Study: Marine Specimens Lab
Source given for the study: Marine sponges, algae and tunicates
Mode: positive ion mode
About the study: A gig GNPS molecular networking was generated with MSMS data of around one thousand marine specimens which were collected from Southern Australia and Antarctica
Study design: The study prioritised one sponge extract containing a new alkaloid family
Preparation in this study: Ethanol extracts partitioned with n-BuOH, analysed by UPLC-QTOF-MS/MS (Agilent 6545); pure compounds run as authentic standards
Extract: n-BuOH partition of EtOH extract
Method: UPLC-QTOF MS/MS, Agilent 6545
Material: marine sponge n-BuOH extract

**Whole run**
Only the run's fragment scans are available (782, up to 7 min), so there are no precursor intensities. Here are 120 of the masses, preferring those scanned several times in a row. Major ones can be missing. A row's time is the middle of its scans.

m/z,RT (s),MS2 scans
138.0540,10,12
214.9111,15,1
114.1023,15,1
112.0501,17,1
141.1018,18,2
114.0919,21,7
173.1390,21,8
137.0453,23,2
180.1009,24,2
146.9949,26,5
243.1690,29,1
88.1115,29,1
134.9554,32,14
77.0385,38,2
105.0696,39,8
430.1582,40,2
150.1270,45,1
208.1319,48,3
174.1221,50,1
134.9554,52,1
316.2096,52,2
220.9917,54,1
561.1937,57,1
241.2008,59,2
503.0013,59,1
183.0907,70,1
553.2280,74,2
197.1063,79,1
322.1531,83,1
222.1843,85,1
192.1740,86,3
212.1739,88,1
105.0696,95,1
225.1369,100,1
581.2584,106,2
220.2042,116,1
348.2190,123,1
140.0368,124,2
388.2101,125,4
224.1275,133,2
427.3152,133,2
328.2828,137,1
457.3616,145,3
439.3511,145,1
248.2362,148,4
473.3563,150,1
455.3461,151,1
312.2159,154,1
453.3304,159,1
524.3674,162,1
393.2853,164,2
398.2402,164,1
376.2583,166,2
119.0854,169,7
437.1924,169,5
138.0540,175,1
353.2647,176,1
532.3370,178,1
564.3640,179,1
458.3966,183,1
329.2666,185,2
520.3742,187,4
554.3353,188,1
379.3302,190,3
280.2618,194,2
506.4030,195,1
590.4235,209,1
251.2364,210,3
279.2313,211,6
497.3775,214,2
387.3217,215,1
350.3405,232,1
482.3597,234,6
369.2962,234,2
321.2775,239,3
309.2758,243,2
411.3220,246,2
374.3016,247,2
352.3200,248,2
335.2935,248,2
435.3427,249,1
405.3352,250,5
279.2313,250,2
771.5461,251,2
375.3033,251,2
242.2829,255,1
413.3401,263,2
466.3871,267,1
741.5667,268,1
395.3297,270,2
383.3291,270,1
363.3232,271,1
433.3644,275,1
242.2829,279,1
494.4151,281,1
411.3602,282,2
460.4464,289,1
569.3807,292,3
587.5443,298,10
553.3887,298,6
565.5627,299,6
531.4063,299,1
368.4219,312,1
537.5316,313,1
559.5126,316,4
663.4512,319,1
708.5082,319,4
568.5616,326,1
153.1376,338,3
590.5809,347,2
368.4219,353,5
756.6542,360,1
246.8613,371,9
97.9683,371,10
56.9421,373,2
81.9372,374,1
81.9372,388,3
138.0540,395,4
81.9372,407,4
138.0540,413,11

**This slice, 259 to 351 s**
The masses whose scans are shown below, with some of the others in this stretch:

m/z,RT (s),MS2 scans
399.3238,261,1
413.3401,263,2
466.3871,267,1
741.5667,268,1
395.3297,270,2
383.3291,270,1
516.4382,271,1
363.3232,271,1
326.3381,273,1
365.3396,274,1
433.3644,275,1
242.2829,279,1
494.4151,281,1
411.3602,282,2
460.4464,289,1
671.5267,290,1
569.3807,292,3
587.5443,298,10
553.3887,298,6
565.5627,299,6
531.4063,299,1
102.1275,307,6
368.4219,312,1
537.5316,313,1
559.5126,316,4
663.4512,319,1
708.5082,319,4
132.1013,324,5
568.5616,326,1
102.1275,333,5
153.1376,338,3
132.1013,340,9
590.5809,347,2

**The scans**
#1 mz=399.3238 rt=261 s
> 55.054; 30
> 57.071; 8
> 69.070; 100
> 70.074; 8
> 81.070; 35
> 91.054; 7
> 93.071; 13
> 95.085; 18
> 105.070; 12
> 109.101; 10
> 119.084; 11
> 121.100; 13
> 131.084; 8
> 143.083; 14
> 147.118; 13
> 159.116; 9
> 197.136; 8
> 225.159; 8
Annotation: Likely formula C27H42O2 ([M+H]+, ion C27H43O2+).
Peak assignments:
  55.054 = C4H7+
  69.070 = C5H9+
  81.070 = C6H9+
  91.054 = C7H7+
  93.071 = C7H9+
  95.085 = C7H11+
  105.070 = C8H9+
  109.101 = C8H13+
  119.084 = C9H11+
  121.100 = C9H13+
  131.084 = C10H11+
  147.118 = C11H15+
  159.116 = C12H15+

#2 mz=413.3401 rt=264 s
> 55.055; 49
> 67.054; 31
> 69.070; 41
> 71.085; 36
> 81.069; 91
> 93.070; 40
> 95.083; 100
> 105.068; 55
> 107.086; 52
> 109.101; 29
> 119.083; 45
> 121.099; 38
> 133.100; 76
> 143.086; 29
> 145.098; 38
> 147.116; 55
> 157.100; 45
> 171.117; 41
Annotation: Likely formula C28H44O2 ([M+H]+, ion C28H45O2+).
Ranked candidates for C28H44O2 [M+H]+:
  1alpha-hydroxyvitamin D2, C=C1C(=CC=C2CCCC3(C)C2CCC3C(C)C=CC(C)C(C)C)CC(O)CC1O: 0.49
  none of these: 0.51
Peak assignments:
  55.055 = C4H7+
  67.054 = C5H7+
  69.070 = C5H9+
  71.085 = C5H11+
  81.069 = C6H9+
  93.070 = C7H9+
  105.068 = C8H9+
  107.086 = C8H11+
  109.101 = C8H13+
  133.100 = C10H13+
  143.086 = C11H11+
  147.116 = C11H15+
  157.100 = C12H13+
  171.117 = C13H15+

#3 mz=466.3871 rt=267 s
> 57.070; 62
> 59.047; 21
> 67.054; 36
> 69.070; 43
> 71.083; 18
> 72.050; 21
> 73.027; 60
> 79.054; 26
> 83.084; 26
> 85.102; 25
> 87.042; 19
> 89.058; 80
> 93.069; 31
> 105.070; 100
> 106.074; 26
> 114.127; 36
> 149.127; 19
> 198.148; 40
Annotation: Best ion formula, uncertain: C28H52NO4+.
Peak assignments:
  57.070 = C4H9+
  67.054 = C5H7+
  69.070 = C5H9+
  73.027 = C3H5O2+
  79.054 = C6H7+
  83.084 = C6H11+
  85.102 = C6H13+
  93.069 = C7H9+
  105.070 = C8H9+
  198.148 = C11H20NO2+

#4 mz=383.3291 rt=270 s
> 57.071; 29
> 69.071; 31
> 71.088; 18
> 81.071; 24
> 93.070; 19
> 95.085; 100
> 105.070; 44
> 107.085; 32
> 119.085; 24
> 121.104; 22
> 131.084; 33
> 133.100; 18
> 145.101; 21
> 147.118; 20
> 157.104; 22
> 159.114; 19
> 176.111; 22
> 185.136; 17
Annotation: Ion formula C27H43O+; adduct and structure open. Class: Steroids and steroid derivatives.
Ranked candidates:
  alfacalcidol, C=C1C(=CC=C2CCCC3(C)C2CCC3C(C)CCCC(C)C)CC(O)CC1O as [M+H-H2O]+: 0.24
  cholest-5-ene-3beta,7alpha,26-triol, CC(CO)CCCC(C)C1CCC2C3C(O)C=C4CC(O)CCC4(C)C3CCC12C as [M+H-2H2O]+: 0.05
  7alpha,25-dihydroxycholesterol, CC(CCCC(C)(C)O)C1CCC2C3C(O)C=C4CC(O)CCC4(C)C3CCC12C as [M+H-2H2O]+: 0.04
  none of these: 0.67
Peak assignments:
  57.071 = C4H9+
  69.071 = C5H9+
  81.071 = C6H9+
  93.070 = C7H9+
  95.085 = C7H11+
  105.070 = C8H9+
  107.085 = C8H11+
  119.085 = C9H11+
  133.100 = C10H13+
  145.101 = C11H13+
  147.118 = C11H15+

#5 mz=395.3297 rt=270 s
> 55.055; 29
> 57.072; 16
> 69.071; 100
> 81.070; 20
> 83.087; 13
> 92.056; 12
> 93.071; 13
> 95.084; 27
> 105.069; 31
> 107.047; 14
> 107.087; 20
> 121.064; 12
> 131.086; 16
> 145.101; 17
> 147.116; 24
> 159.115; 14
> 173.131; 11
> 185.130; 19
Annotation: Likely formula C28H42O ([M+H]+, ion C28H43O+). A better scan would help confirm this.
Ranked candidates:
  CC(C)C(C)C=CC(C)C1CC=C2C3=C(CCC21C)C1(C)CCC(O)CC1=CC3 as [M+H]+: 0.26
  Cc1c2c(cc3c1CCC1(C)C3CCC1C(C)C=CC(C)C(C)C)CC(O)CC2 as [M+H]+: 0.07
  Cerevisterol, CC(C)C(C)C=CC(C)C1CCC2C3=CC(O)C4(O)CC(O)CCC4(C)C3CCC21C as [M+H-2H2O]+: 0.04
  none of these: 0.63
Peak assignments:
  55.055 = C4H7+
  69.071 = C5H9+
  81.070 = C6H9+
  93.071 = C7H9+
  95.084 = C7H11+
  105.069 = C8H9+
  121.064 = C8H9O+
  131.086 = C10H11+
  145.101 = C11H13+
  147.116 = C11H15+
  159.115 = C12H15+
  173.131 = C13H17+

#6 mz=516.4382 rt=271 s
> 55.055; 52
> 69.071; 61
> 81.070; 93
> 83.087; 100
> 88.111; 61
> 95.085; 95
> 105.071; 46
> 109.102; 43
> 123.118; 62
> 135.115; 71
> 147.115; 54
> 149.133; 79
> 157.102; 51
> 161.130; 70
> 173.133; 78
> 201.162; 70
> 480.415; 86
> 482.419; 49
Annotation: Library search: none. No formula scored well. Mass differences fit 2 H2O to 480.415. Small ions: 173.133 C13H17+, 157.102 C12H13+, 149.133 C11H17+, 123.118 C9H15+, 109.102 C8H13+, 88.111 C5H14N+, 81.070 C6H9+, 69.071 C5H9+, 55.055 C4H7+.

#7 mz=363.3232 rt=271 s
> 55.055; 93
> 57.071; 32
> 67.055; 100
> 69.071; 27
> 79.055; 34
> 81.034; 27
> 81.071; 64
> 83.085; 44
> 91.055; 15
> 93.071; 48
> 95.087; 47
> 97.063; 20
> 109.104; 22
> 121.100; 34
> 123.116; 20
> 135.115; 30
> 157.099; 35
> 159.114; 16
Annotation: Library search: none. No formula scored well. Small ions: 93.071 C7H9+, 91.055 C7H7+, 83.085 C6H11+, 81.071 C6H9+, 79.055 C6H7+, 69.071 C5H9+, 67.055 C5H7+, 57.071 C4H9+, 55.055 C4H7+. Commonly read as 91.055 (benzyl or tropylium), though other structures fit.

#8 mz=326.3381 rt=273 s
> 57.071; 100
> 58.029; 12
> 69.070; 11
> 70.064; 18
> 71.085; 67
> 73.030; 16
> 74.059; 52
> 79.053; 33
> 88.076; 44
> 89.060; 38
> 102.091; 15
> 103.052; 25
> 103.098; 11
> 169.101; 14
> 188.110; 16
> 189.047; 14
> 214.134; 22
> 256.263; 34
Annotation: Best ion formula, uncertain: C21H44NO+.
Peak assignments:
  57.071 = C4H9+
  58.029 = C2H4NO+
  69.070 = C5H9+
  70.064 = C4H8N+
  71.085 = C5H11+
  74.059 = C3H8NO+
  79.053 = C6H7+
  88.076 = C4H10NO+
  102.091 = C5H12NO+
  256.263 = C16H34NO+

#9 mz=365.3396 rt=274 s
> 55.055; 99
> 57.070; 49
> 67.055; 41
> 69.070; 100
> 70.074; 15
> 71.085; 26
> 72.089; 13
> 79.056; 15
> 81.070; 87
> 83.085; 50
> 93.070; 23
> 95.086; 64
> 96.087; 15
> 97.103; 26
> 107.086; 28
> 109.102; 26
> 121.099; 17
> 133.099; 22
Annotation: Best ion formula, uncertain: C24H45O2+.
Peak assignments:
  55.055 = C4H7+
  57.070 = C4H9+
  67.055 = C5H7+
  69.070 = C5H9+
  71.085 = C5H11+
  81.070 = C6H9+
  83.085 = C6H11+
  93.070 = C7H9+
  95.086 = C7H11+
  107.086 = C8H11+
  109.102 = C8H13+

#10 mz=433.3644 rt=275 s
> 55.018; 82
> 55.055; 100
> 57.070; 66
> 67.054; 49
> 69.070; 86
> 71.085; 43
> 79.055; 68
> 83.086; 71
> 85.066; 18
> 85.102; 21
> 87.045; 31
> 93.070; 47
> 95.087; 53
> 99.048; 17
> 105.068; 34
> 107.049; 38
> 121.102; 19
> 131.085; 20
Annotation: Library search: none. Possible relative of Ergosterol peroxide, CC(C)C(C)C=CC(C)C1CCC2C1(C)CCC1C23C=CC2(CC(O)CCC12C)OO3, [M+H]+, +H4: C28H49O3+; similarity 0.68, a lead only. Candidate ion formulas, none certain: C28H49O3+ 0.59. Assuming C28H49O3+: assigned product ions: 131.085 C10H11+, 121.102 C9H13+, 107.049 C7H7O+, 95.087 C7H11+, 93.070 C7H9+, 87.045 C4H7O2+, 85.102 C6H13+, 85.066 C5H9O+, 83.086 C6H11+, 79.055 C6H7+, 71.085 C5H11+, 69.070 C5H9+, 67.054 C5H7+, 57.070 C4H9+, 55.055 C4H7+, 55.018 C3H3O+.

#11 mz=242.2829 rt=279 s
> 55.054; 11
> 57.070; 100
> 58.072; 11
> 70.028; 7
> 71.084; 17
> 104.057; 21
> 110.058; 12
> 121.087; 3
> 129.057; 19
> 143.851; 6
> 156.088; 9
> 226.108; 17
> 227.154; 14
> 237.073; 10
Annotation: Ion formula C16H36N+; adduct and structure open.
Peak assignments:
  55.054 = C4H7+
  57.070 = C4H9+
  71.084 = C5H11+

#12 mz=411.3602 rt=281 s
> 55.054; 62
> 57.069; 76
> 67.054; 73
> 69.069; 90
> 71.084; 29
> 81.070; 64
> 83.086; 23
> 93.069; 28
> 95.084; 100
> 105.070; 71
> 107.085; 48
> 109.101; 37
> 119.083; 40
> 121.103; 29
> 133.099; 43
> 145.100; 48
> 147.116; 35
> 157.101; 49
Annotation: Ion formula C29H47O+; adduct and structure open.
Peak assignments:
  55.054 = C4H7+
  57.069 = C4H9+
  67.054 = C5H7+
  69.069 = C5H9+
  71.084 = C5H11+
  81.070 = C6H9+
  83.086 = C6H11+
  93.069 = C7H9+
  95.084 = C7H11+
  105.070 = C8H9+
  107.085 = C8H11+
  109.101 = C8H13+
  145.100 = C11H13+
  147.116 = C11H15+
  157.101 = C12H13+

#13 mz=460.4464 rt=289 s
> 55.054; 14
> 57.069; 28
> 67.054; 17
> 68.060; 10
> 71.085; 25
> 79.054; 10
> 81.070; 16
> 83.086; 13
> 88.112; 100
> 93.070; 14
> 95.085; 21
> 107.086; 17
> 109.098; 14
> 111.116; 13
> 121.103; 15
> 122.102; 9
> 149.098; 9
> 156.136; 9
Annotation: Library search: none. Candidate ion formulas, none certain: C31H58NO+ 0.14. Small ions: 111.116 C8H15+, 107.086 C8H11+, 93.070 C7H9+, 88.112 C5H14N+, 83.086 C6H11+, 81.070 C6H9+, 79.054 C6H7+, 71.085 C5H11+, 57.069 C4H9+, 55.054 C4H7+.

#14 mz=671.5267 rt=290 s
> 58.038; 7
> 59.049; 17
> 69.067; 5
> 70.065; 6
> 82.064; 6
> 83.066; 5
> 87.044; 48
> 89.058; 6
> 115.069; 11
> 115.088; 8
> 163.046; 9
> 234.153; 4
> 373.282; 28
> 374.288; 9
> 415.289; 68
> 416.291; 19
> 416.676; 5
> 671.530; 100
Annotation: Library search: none. No formula scored well. Small ions: 115.088 C5H11N2O+, 89.058 C4H9O2+, 87.044 C4H7O2+, 70.065 C4H8N+, 59.049 C3H7O+.

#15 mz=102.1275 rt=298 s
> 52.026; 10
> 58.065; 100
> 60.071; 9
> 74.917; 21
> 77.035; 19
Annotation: Likely formula C6H15N ([M+H]+, ion C6H16N+). Class: Organonitrogen compounds.
Ranked candidates for C6H15N [M+H]+:
  Triethylamine, CCN(CC)CC: 0.38
  1,3-Dimethylbutylamine, CC(C)CC(C)N: 0.10
  Dipropylamine, CCCNCCC: 0.10
  N,N-dimethylbutylamine, CCCCN(C)C: 0.07
  hexylamine, CCCCCCN: 0.05
  none of these: 0.30
Peak assignments:
  58.065 = C3H8N+

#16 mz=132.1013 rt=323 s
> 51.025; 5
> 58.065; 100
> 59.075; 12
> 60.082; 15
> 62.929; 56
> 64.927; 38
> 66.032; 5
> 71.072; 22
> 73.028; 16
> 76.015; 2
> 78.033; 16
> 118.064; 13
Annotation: Ion formula C6H14NO2+; adduct and structure open.
Ranked candidates:
  Beta-alanine betaine, C[N+](C)(C)CCC(=O)[O-] as [M]+: 0.26
  Alanine betaine, CC(C(=O)[O-])[N+](C)(C)C as [M+H]+: 0.06
  (3-hydroxy-2-oxopropyl)-trimethylazanium, C[N+](C)(C)CC(=O)CO as [M]+: 0.06
  (2-methoxy-2-oxoethyl)-trimethylazanium, COC(=O)C[N+](C)(C)C as [M]+: 0.04
  none of these: 0.58
Peak assignments:
  58.065 = C3H8N+
  60.082 = C3H10N+
  66.032 = C4H4N+
  73.028 = C3H5O2+

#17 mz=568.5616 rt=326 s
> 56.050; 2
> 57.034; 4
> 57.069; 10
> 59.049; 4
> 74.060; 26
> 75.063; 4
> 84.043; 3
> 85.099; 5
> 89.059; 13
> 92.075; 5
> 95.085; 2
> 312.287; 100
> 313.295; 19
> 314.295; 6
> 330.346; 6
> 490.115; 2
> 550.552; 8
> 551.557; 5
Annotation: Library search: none. Candidate ion formulas, none certain: C36H74NO3+ 0.90. If right, neutral C36H73NO3, [M+H]+. Assuming C36H74NO3+: assigned product ions: 550.552 C36H72NO2+, 312.287 C19H38NO2+, 74.060 C3H8NO+, 57.069 C4H9+, 57.034 C3H5O+.

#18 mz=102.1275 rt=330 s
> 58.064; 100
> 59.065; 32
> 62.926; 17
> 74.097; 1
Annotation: Likely formula C6H15N ([M+H]+, ion C6H16N+). Class: Organonitrogen compounds.
Ranked candidates for C6H15N [M+H]+:
  Triethylamine, CCN(CC)CC: 0.38
  1,3-Dimethylbutylamine, CC(C)CC(C)N: 0.12
  Dipropylamine, CCCNCCC: 0.09
  none of these: 0.41
Peak assignments:
  58.064 = C3H8N+

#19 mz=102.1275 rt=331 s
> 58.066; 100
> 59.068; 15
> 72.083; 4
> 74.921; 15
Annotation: Likely formula C6H15N ([M+H]+, ion C6H16N+). Class: Organonitrogen compounds.
Ranked candidates for C6H15N [M+H]+:
  Triethylamine, CCN(CC)CC: 0.35
  1,3-Dimethylbutylamine, CC(C)CC(C)N: 0.05
  Dipropylamine, CCCNCCC: 0.05
  hexylamine, CCCCCCN: 0.04
  none of these: 0.51
Peak assignments:
  58.066 = C3H8N+

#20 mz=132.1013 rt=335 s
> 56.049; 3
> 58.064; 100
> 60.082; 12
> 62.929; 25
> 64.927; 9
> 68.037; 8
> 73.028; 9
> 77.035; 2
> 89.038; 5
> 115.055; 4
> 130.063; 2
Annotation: Ion formula C6H14NO2+; adduct and structure open.
Ranked candidates:
  Beta-alanine betaine, C[N+](C)(C)CCC(=O)[O-] as [M]+: 0.26
  Alanine betaine, CC(C(=O)[O-])[N+](C)(C)C as [M+H]+: 0.06
  (3-hydroxy-2-oxopropyl)-trimethylazanium, C[N+](C)(C)CC(=O)CO as [M]+: 0.06
  (2-methoxy-2-oxoethyl)-trimethylazanium, COC(=O)C[N+](C)(C)C as [M]+: 0.04
  none of these: 0.58
Peak assignments:
  58.064 = C3H8N+
  60.082 = C3H10N+
  73.028 = C3H5O2+

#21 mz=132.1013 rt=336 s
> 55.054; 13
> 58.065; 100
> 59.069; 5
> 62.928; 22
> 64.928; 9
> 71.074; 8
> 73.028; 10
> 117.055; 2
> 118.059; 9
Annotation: Ion formula C6H14NO2+; adduct and structure open.
Ranked candidates:
  Beta-alanine betaine, C[N+](C)(C)CCC(=O)[O-] as [M]+: 0.26
  Alanine betaine, CC(C(=O)[O-])[N+](C)(C)C as [M+H]+: 0.06
  (3-hydroxy-2-oxopropyl)-trimethylazanium, C[N+](C)(C)CC(=O)CO as [M]+: 0.06
  (2-methoxy-2-oxoethyl)-trimethylazanium, COC(=O)C[N+](C)(C)C as [M]+: 0.04
  none of these: 0.58
Peak assignments:
  55.054 = C4H7+
  58.065 = C3H8N+
  73.028 = C3H5O2+

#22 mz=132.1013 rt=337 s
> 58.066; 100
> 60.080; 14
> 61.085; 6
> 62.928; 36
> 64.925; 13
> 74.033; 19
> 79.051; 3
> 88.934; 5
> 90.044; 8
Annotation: Ion formula C6H14NO2+; adduct and structure open.
Ranked candidates:
  Beta-alanine betaine, C[N+](C)(C)CCC(=O)[O-] as [M]+: 0.26
  Alanine betaine, CC(C(=O)[O-])[N+](C)(C)C as [M+H]+: 0.06
  (3-hydroxy-2-oxopropyl)-trimethylazanium, C[N+](C)(C)CC(=O)CO as [M]+: 0.06
  (2-methoxy-2-oxoethyl)-trimethylazanium, COC(=O)C[N+](C)(C)C as [M]+: 0.04
  none of these: 0.58
Peak assignments:
  58.066 = C3H8N+
  60.080 = C3H10N+

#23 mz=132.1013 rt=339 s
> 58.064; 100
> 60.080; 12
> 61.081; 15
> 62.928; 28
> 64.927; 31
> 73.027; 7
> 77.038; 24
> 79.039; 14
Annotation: Ion formula C6H14NO2+; adduct and structure open.
Ranked candidates:
  Beta-alanine betaine, C[N+](C)(C)CCC(=O)[O-] as [M]+: 0.26
  Alanine betaine, CC(C(=O)[O-])[N+](C)(C)C as [M+H]+: 0.06
  (3-hydroxy-2-oxopropyl)-trimethylazanium, C[N+](C)(C)CC(=O)CO as [M]+: 0.06
  (2-methoxy-2-oxoethyl)-trimethylazanium, COC(=O)C[N+](C)(C)C as [M]+: 0.04
  none of these: 0.58
Peak assignments:
  58.064 = C3H8N+
  60.080 = C3H10N+
  73.027 = C3H5O2+

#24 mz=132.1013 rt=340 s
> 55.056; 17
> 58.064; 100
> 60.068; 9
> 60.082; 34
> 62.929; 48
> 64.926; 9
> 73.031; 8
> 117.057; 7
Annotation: Ion formula C6H14NO2+; adduct and structure open.
Ranked candidates:
  Beta-alanine betaine, C[N+](C)(C)CCC(=O)[O-] as [M]+: 0.26
  Alanine betaine, CC(C(=O)[O-])[N+](C)(C)C as [M+H]+: 0.06
  (3-hydroxy-2-oxopropyl)-trimethylazanium, C[N+](C)(C)CC(=O)CO as [M]+: 0.06
  (2-methoxy-2-oxoethyl)-trimethylazanium, COC(=O)C[N+](C)(C)C as [M]+: 0.04
  none of these: 0.58
Peak assignments:
  58.064 = C3H8N+
  60.082 = C3H10N+

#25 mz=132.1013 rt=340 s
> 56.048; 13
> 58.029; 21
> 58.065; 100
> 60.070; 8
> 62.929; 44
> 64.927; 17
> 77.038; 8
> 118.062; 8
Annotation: Ion formula C6H14NO2+; adduct and structure open.
Ranked candidates:
  Beta-alanine betaine, C[N+](C)(C)CCC(=O)[O-] as [M]+: 0.26
  Alanine betaine, CC(C(=O)[O-])[N+](C)(C)C as [M+H]+: 0.06
  (3-hydroxy-2-oxopropyl)-trimethylazanium, C[N+](C)(C)CC(=O)CO as [M]+: 0.06
  (2-methoxy-2-oxoethyl)-trimethylazanium, COC(=O)C[N+](C)(C)C as [M]+: 0.04
  none of these: 0.58
Peak assignments:
  58.029 = C2H4NO+
  58.065 = C3H8N+

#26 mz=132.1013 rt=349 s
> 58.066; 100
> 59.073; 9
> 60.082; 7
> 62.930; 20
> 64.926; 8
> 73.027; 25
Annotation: Ion formula C6H14NO2+; adduct and structure open.
Ranked candidates:
  Beta-alanine betaine, C[N+](C)(C)CCC(=O)[O-] as [M]+: 0.26
  Alanine betaine, CC(C(=O)[O-])[N+](C)(C)C as [M+H]+: 0.06
  (3-hydroxy-2-oxopropyl)-trimethylazanium, C[N+](C)(C)CC(=O)CO as [M]+: 0.06
  (2-methoxy-2-oxoethyl)-trimethylazanium, COC(=O)C[N+](C)(C)C as [M]+: 0.04
  none of these: 0.58
Peak assignments:
  58.066 = C3H8N+
  60.082 = C3H10N+
  73.027 = C3H5O2+

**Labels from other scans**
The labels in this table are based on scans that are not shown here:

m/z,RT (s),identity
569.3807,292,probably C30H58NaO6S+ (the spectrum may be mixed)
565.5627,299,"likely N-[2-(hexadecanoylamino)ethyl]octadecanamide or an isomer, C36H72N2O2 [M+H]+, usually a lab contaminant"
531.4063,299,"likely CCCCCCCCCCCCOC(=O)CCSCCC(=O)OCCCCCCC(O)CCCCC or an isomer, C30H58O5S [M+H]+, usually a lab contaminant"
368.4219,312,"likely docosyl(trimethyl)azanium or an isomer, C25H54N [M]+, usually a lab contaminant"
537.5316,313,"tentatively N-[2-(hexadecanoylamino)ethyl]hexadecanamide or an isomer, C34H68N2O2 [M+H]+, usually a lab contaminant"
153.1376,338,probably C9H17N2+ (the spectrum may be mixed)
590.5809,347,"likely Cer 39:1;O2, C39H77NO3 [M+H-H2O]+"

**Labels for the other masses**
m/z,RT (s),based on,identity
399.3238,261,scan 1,probably C27H42O2 [M+H]+
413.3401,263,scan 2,probably C28H44O2 [M+H]+
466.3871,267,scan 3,tentatively C28H52NO4+
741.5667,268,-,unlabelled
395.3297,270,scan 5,probably C28H42O [M+H]+
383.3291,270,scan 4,C27H43O+
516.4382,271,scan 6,unlabelled
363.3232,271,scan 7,unlabelled
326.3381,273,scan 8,tentatively C21H44NO+
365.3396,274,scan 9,tentatively C24H45O2+
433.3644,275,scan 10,unlabelled
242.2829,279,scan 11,C16H36N+
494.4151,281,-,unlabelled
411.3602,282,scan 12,C29H47O+
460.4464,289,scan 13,unlabelled
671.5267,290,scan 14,unlabelled
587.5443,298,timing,"probably [M+Na]+ of the molecule that gives 565.5627 (likely N-[2-(hexadecanoylamino)ethyl]octadecanamide or an isomer), usually a lab contaminant"
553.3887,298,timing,"probably [M+Na]+ of the molecule that gives 531.4063 (likely CCCCCCCCCCCCOC(=O)CCSCCC(=O)OCCCCCCC(O)CCCCC or an isomer), usually a lab contaminant"
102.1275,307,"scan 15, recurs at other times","probably C6H15N [M+H]+ (perhaps background, or a peak's tail)"
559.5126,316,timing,"probably [M+Na]+ of the molecule that gives 537.5316 (tentatively N-[2-(hexadecanoylamino)ethyl]hexadecanamide or an isomer), usually a lab contaminant"
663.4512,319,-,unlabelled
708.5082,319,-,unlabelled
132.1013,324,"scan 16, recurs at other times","C6H14NO2+ (perhaps background, or a peak's tail)"
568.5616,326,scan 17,unlabelled
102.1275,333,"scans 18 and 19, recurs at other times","probably C6H15N [M+H]+ (perhaps background, or a peak's tail)"
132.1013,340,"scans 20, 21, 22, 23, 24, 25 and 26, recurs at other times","C6H14NO2+ (perhaps background, or a peak's tail)"

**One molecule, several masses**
- At 299 s, 2 masses probably come from one molecule, likely N-[2-(hexadecanoylamino)ethyl]octadecanamide or an isomer (C36H72N2O2), usually a lab contaminant: 565.5627 [M+H]+ and 587.5443 [M+Na]+.
- At 299 s, 2 masses probably come from one molecule, likely CCCCCCCCCCCCOC(=O)CCSCCC(=O)OCCCCCCC(O)CCCCC or an isomer (C30H58O5S), usually a lab contaminant: 531.4063 [M+H]+ and 553.3887 [M+Na]+.
- At 313 s, 2 masses probably come from one molecule, tentatively N-[2-(hexadecanoylamino)ethyl]hexadecanamide or an isomer (C34H68N2O2), usually a lab contaminant: 537.5316 [M+H]+ and 559.5126 [M+Na]+.